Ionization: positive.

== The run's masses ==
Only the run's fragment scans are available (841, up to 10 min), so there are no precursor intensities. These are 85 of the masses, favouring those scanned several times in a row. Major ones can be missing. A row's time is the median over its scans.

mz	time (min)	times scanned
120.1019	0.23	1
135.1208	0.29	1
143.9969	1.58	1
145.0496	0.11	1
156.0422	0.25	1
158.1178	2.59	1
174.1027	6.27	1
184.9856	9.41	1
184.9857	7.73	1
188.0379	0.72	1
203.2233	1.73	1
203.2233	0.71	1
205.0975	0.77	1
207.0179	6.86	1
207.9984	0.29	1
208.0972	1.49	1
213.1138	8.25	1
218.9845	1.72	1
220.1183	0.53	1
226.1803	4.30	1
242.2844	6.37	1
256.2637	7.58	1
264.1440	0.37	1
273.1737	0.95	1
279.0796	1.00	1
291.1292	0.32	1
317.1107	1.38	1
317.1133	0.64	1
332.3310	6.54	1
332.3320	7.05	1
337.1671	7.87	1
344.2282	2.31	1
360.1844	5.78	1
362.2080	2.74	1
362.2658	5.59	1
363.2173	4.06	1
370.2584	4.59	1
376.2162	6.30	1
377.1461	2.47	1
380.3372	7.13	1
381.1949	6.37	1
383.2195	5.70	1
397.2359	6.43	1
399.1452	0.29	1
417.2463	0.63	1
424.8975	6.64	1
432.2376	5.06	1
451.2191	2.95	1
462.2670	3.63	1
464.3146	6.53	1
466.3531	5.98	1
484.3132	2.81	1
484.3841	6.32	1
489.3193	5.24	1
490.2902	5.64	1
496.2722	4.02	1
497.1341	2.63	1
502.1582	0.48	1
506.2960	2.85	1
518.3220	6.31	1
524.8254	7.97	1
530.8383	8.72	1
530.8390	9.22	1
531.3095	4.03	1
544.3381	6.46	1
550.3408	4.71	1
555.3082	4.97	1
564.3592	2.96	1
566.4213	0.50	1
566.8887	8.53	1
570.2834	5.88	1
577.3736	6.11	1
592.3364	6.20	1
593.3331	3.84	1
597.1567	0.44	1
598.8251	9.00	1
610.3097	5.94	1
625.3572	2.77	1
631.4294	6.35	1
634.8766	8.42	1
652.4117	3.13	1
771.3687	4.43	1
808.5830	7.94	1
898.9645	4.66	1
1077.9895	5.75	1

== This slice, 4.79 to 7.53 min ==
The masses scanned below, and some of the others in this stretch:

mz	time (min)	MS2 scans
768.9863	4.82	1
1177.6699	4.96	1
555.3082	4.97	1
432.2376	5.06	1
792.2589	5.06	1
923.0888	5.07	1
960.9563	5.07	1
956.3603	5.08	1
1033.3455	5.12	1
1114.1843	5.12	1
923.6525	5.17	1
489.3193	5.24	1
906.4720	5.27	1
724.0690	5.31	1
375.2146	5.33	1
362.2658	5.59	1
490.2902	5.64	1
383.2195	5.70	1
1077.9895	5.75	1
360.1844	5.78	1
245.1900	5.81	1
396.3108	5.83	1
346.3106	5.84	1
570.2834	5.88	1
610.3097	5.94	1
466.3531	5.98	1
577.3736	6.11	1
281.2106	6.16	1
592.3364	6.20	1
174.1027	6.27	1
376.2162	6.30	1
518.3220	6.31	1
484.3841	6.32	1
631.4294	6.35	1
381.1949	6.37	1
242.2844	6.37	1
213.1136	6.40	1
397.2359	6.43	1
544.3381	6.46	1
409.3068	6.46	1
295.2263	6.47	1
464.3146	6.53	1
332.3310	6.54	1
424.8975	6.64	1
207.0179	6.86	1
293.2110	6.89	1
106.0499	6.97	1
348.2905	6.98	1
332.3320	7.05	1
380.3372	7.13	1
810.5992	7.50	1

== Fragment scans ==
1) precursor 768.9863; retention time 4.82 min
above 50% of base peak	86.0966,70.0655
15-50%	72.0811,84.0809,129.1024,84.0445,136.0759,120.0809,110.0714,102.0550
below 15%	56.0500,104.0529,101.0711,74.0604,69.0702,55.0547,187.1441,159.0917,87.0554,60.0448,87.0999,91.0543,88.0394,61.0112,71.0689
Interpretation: Fragments with one fitting formula: 159.0917 C10H11N2+, 136.0759 C8H10NO+, 120.0809 C8H10N+, 110.0714 C5H8N3+, 102.0550 C4H8NO2+, 101.0711 C4H9N2O+, 91.0543 C7H7+, 87.0554 C3H7N2O+, 86.0966 C5H12N+, 84.0809 C5H10N+, 84.0445 C4H6NO+, 74.0604 C3H8NO+, 72.0811 C4H10N+, 70.0655 C4H8N+, 69.0702 C5H9+, 60.0448 C2H6NO+, 56.0500 C3H6N+, 55.0547 C4H7+. Possible markers: 136.0759 (tyrosine immonium), 120.0809 (phenylalanine immonium), 110.0714 (histidine immonium).

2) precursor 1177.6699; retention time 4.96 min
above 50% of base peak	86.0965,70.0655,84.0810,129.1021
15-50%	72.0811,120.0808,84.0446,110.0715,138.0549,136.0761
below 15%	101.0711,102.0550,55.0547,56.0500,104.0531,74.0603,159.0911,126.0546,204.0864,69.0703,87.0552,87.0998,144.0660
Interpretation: Fragments with one fitting formula: 159.0911 C10H11N2+, 136.0761 C8H10NO+, 120.0808 C8H10N+, 102.0550 C4H8NO2+, 101.0711 C4H9N2O+, 86.0965 C5H12N+, 84.0810 C5H10N+, 84.0446 C4H6NO+, 74.0603 C3H8NO+, 72.0811 C4H10N+, 70.0655 C4H8N+, 69.0703 C5H9+, 56.0500 C3H6N+, 55.0547 C4H7+. Possible markers: 136.0761 (tyrosine immonium), 120.0808 (phenylalanine immonium), 86.0965 (leucine or isoleucine immonium).

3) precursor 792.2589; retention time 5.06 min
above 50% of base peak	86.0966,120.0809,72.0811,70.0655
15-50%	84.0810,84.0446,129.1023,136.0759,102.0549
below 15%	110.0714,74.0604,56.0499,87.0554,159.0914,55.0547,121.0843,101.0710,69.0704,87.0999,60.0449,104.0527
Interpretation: Fragments with one fitting formula: 159.0914 C10H11N2+, 136.0759 C8H10NO+, 120.0809 C8H10N+, 110.0714 C5H8N3+, 102.0549 C4H8NO2+, 101.0710 C4H9N2O+, 87.0554 C3H7N2O+, 86.0966 C5H12N+, 84.0810 C5H10N+, 84.0446 C4H6NO+, 74.0604 C3H8NO+, 72.0811 C4H10N+, 70.0655 C4H8N+, 69.0704 C5H9+, 60.0449 C2H6NO+, 56.0499 C3H6N+, 55.0547 C4H7+. Possible markers: 136.0759 (tyrosine immonium), 120.0809 (phenylalanine immonium), 86.0966 (leucine or isoleucine immonium).

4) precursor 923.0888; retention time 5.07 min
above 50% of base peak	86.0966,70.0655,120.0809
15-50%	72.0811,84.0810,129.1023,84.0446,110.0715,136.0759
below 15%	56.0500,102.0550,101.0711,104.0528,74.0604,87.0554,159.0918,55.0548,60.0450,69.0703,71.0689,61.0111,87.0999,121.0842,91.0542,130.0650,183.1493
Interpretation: Fragments with one fitting formula: 159.0918 C10H11N2+, 120.0809 C8H10N+, 102.0550 C4H8NO2+, 101.0711 C4H9N2O+, 87.0554 C3H7N2O+, 86.0966 C5H12N+, 84.0810 C5H10N+, 84.0446 C4H6NO+, 74.0604 C3H8NO+, 72.0811 C4H10N+, 70.0655 C4H8N+, 69.0703 C5H9+, 60.0450 C2H6NO+, 56.0500 C3H6N+, 55.0548 C4H7+. Possible markers: 120.0809 (phenylalanine immonium), 86.0966 (leucine or isoleucine immonium), 84.0810 (lysine or pipecolate immonium).

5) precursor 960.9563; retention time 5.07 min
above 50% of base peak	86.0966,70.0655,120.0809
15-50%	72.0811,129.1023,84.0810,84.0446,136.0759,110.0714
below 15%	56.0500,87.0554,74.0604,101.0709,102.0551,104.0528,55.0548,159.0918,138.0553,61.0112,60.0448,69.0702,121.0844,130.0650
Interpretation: Fragments with one fitting formula: 159.0918 C10H11N2+, 138.0553 C7H8NO2+, 136.0759 C8H10NO+, 120.0809 C8H10N+, 102.0551 C4H8NO2+, 101.0709 C4H9N2O+, 87.0554 C3H7N2O+, 86.0966 C5H12N+, 84.0810 C5H10N+, 84.0446 C4H6NO+, 74.0604 C3H8NO+, 72.0811 C4H10N+, 70.0655 C4H8N+, 69.0702 C5H9+, 60.0448 C2H6NO+, 56.0500 C3H6N+, 55.0548 C4H7+. Possible markers: 136.0759 (tyrosine immonium), 120.0809 (phenylalanine immonium), 86.0966 (leucine or isoleucine immonium).

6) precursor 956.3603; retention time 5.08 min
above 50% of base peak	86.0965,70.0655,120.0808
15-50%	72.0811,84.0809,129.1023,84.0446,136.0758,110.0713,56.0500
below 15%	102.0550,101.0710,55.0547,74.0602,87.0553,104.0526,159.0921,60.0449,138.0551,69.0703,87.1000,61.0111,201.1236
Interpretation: Fragments with one fitting formula: 159.0921 C10H11N2+, 120.0808 C8H10N+, 110.0713 C5H8N3+, 102.0550 C4H8NO2+, 101.0710 C4H9N2O+, 87.0553 C3H7N2O+, 86.0965 C5H12N+, 84.0809 C5H10N+, 84.0446 C4H6NO+, 74.0602 C3H8NO+, 72.0811 C4H10N+, 70.0655 C4H8N+, 69.0703 C5H9+, 60.0449 C2H6NO+, 56.0500 C3H6N+, 55.0547 C4H7+. Possible markers: 120.0808 (phenylalanine immonium), 110.0713 (histidine immonium), 86.0965 (leucine or isoleucine immonium).

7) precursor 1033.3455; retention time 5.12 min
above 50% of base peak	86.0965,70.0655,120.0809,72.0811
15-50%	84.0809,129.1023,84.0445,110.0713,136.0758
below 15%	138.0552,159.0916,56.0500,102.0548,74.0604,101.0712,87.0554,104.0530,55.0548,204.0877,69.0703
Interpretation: Fragments with one fitting formula: 159.0916 C10H11N2+, 138.0552 C7H8NO2+, 120.0809 C8H10N+, 110.0713 C5H8N3+, 102.0548 C4H8NO2+, 101.0712 C4H9N2O+, 87.0554 C3H7N2O+, 86.0965 C5H12N+, 84.0809 C5H10N+, 84.0445 C4H6NO+, 74.0604 C3H8NO+, 72.0811 C4H10N+, 70.0655 C4H8N+, 56.0500 C3H6N+, 55.0548 C4H7+. Possible markers: 120.0809 (phenylalanine immonium), 110.0713 (histidine immonium), 86.0965 (leucine or isoleucine immonium).

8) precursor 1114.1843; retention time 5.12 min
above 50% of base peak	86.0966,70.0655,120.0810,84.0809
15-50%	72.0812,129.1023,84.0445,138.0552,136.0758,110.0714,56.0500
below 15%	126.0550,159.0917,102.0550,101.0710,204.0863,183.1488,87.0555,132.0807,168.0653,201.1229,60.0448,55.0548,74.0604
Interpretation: Fragments with one fitting formula: 159.0917 C10H11N2+, 138.0552 C7H8NO2+, 132.0807 C9H10N+, 120.0810 C8H10N+, 110.0714 C5H8N3+, 102.0550 C4H8NO2+, 101.0710 C4H9N2O+, 87.0555 C3H7N2O+, 86.0966 C5H12N+, 84.0809 C5H10N+, 84.0445 C4H6NO+, 72.0812 C4H10N+, 70.0655 C4H8N+, 56.0500 C3H6N+. Possible markers: 120.0810 (phenylalanine immonium), 110.0714 (histidine immonium), 86.0966 (leucine or isoleucine immonium).

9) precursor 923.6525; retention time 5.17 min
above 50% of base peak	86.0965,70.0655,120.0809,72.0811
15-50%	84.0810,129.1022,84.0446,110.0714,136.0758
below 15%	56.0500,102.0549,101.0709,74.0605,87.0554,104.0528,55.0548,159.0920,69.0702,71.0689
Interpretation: Fragments with one fitting formula: 159.0920 C10H11N2+, 120.0809 C8H10N+, 102.0549 C4H8NO2+, 101.0709 C4H9N2O+, 87.0554 C3H7N2O+, 86.0965 C5H12N+, 84.0810 C5H10N+, 84.0446 C4H6NO+, 74.0605 C3H8NO+, 72.0811 C4H10N+, 70.0655 C4H8N+, 69.0702 C5H9+, 56.0500 C3H6N+, 55.0548 C4H7+. Possible markers: 120.0809 (phenylalanine immonium), 86.0965 (leucine or isoleucine immonium), 84.0810 (lysine or pipecolate immonium).

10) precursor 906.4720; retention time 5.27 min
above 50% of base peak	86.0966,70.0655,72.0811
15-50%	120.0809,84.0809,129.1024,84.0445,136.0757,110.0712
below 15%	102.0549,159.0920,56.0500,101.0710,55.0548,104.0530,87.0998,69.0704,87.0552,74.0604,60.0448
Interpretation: Fragments with one fitting formula: 159.0920 C10H11N2+, 129.1024 C6H13N2O+, 120.0809 C8H10N+, 110.0712 C5H8N3+, 102.0549 C4H8NO2+, 101.0710 C4H9N2O+, 87.0552 C3H7N2O+, 86.0966 C5H12N+, 84.0809 C5H10N+, 84.0445 C4H6NO+, 74.0604 C3H8NO+, 72.0811 C4H10N+, 70.0655 C4H8N+, 69.0704 C5H9+, 60.0448 C2H6NO+, 56.0500 C3H6N+, 55.0548 C4H7+. Possible markers: 120.0809 (phenylalanine immonium), 110.0712 (histidine immonium), 86.0966 (leucine or isoleucine immonium).

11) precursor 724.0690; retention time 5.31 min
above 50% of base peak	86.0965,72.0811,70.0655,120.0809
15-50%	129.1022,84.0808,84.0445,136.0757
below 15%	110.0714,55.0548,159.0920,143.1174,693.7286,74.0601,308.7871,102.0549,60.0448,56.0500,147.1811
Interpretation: Fragments with one fitting formula: 159.0920 C10H11N2+, 120.0809 C8H10N+, 110.0714 C5H8N3+, 102.0549 C4H8NO2+, 86.0965 C5H12N+, 84.0808 C5H10N+, 84.0445 C4H6NO+, 74.0601 C3H8NO+, 72.0811 C4H10N+, 70.0655 C4H8N+, 60.0448 C2H6NO+, 56.0500 C3H6N+, 55.0548 C4H7+. Possible markers: 120.0809 (phenylalanine immonium), 86.0965 (leucine or isoleucine immonium), 84.0808 (lysine or pipecolate immonium).

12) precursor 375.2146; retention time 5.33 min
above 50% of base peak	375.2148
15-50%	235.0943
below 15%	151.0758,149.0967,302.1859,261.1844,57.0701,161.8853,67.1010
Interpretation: Likely formula C20H32O5 ([M+Na]+, ion C20H32NaO5+).
Assigned peaks: 57.0701 C4H9+; 149.0967 C10H13O+; 151.0758 C9H11O2+; 235.0943 C11H16NaO4+ (C9H16O lost); 261.1844 C17H25O2+ (C3H7NaO3 lost); 302.1859 C17H27NaO3+•; 375.2148 C20H32NaO5+ (precursor)
Possible structures for C20H32O5 [M+Na]+ (probability): Thromboxane A2, CCCCCC(O)C=CC1OC2CC(O2)C1CC=CCCCC(=O)O, p=13%; not listed, p=87%

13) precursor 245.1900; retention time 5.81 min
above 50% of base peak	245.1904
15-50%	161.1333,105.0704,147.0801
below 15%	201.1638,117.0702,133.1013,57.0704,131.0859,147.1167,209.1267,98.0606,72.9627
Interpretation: The ion is C17H25O+.
Assigned peaks: 57.0704 C4H9+ (C13H16O lost); 105.0704 C8H9+ (C9H16O lost); 117.0702 C9H9+ (C8H16O lost); 131.0859 C10H11+ (C7H14O lost); 133.1013 C10H13+ (C7H12O lost); 147.0801 C10H11O+ (C7H14 lost); 147.1167 C11H15+ (C6H10O lost); 161.1333 C12H17+ (C5H8O lost); 201.1638 C15H21+ (C2H4O lost); 245.1904 C17H25O+ (precursor)
Possible structures for C17H26O2 [M+H-H2O]+ (probability): 3-(4-octylphenyl)propanoic acid, CCCCCCCCc1ccc(CCC(=O)O)cc1, p=17%; 6-(4-pentylphenyl)hexanoic acid, CCCCCc1ccc(CCCCCC(=O)O)cc1, p=6%; not listed, p=77%

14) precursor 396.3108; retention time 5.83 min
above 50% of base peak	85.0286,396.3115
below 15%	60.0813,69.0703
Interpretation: The ion is C23H42NO4+. Likely class: Fatty Acyls.
Assigned peaks: 60.0813 C3H10N+; 69.0703 C5H9+; 85.0286 C4H5O2+; 396.3115 C23H42NO4+ (precursor)

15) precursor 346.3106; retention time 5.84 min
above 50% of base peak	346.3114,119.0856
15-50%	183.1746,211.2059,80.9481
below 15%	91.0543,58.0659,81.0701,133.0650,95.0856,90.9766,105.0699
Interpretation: The ion is C23H40NO+.
Assigned peaks: 58.0659 C3H8N+; 81.0701 C6H9+; 91.0543 C7H7+; 95.0856 C7H11+; 105.0699 C8H9+; 119.0856 C9H11+; 133.0650 C9H9O+; 183.1746 C12H23O+ (C11H17N lost); 211.2059 C14H27O+ (C9H13N lost); 346.3114 C23H40NO+ (precursor)

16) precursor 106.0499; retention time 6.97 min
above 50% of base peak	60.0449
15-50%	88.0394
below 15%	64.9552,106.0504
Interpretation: The ion is C3H8NO3+. Likely class: Carboxylic acids and derivatives.
Assigned peaks: 60.0449 C2H6NO+ (CH2O2 lost); 88.0394 C3H6NO2+ (H2O lost); 106.0504 C3H8NO3+ (precursor)

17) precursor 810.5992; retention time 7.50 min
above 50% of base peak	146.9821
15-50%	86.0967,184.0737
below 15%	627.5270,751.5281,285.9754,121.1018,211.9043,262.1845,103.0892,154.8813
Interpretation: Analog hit: PC 34:1 | [M+Na]+ | delta +28.0313 | +C2H4. 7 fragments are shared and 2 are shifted. Likely C44H86NO8P, observed as [M+Na]+. The scaffold is a hypothesis.
Assigned peaks: 86.0967 C5H12N+; 121.1018 C9H13+; 146.9821 C2H5NaO4P+; 751.5281 C41H77NaO8P+ (C3H9N lost)

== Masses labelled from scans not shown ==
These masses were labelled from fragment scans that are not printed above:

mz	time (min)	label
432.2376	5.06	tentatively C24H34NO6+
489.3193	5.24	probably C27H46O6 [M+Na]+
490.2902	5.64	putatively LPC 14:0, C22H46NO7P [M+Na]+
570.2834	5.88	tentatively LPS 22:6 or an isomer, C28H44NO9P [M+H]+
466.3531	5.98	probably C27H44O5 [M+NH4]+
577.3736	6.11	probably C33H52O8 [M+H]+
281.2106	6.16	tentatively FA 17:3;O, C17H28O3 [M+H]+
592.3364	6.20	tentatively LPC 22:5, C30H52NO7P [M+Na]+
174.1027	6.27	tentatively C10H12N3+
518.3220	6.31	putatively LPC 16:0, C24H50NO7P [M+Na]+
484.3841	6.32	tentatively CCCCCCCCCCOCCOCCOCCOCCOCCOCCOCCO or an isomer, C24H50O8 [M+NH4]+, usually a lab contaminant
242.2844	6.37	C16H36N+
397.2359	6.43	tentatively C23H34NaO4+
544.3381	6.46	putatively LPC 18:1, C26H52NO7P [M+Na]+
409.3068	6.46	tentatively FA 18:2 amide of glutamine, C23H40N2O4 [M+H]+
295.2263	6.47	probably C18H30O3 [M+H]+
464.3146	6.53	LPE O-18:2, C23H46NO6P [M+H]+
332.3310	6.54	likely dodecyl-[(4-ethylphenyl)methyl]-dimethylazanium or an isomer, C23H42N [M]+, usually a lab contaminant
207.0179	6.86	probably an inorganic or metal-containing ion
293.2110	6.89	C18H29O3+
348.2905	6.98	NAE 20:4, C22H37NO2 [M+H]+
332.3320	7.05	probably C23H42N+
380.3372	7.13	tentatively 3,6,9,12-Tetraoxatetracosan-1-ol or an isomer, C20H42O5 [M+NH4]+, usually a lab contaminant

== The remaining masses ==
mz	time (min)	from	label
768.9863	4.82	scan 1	unassigned
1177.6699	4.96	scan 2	unassigned
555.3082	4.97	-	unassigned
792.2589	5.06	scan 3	unassigned
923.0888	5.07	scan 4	unassigned
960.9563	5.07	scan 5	unassigned
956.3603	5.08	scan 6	unassigned
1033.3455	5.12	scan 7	unassigned
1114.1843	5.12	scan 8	unassigned
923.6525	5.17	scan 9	unassigned
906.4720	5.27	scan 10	unassigned
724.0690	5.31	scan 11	unassigned
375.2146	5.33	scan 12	probably C20H32O5 [M+Na]+
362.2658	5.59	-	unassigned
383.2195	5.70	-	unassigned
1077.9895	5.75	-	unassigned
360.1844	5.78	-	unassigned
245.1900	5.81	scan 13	C17H25O+
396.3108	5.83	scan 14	C23H42NO4+
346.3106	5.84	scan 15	C23H40NO+
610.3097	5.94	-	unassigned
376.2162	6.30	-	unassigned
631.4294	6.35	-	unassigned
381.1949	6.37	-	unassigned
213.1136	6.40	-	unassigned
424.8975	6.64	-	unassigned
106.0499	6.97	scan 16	C3H8NO3+
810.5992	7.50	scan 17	probably C44H86NO8P [M+Na]+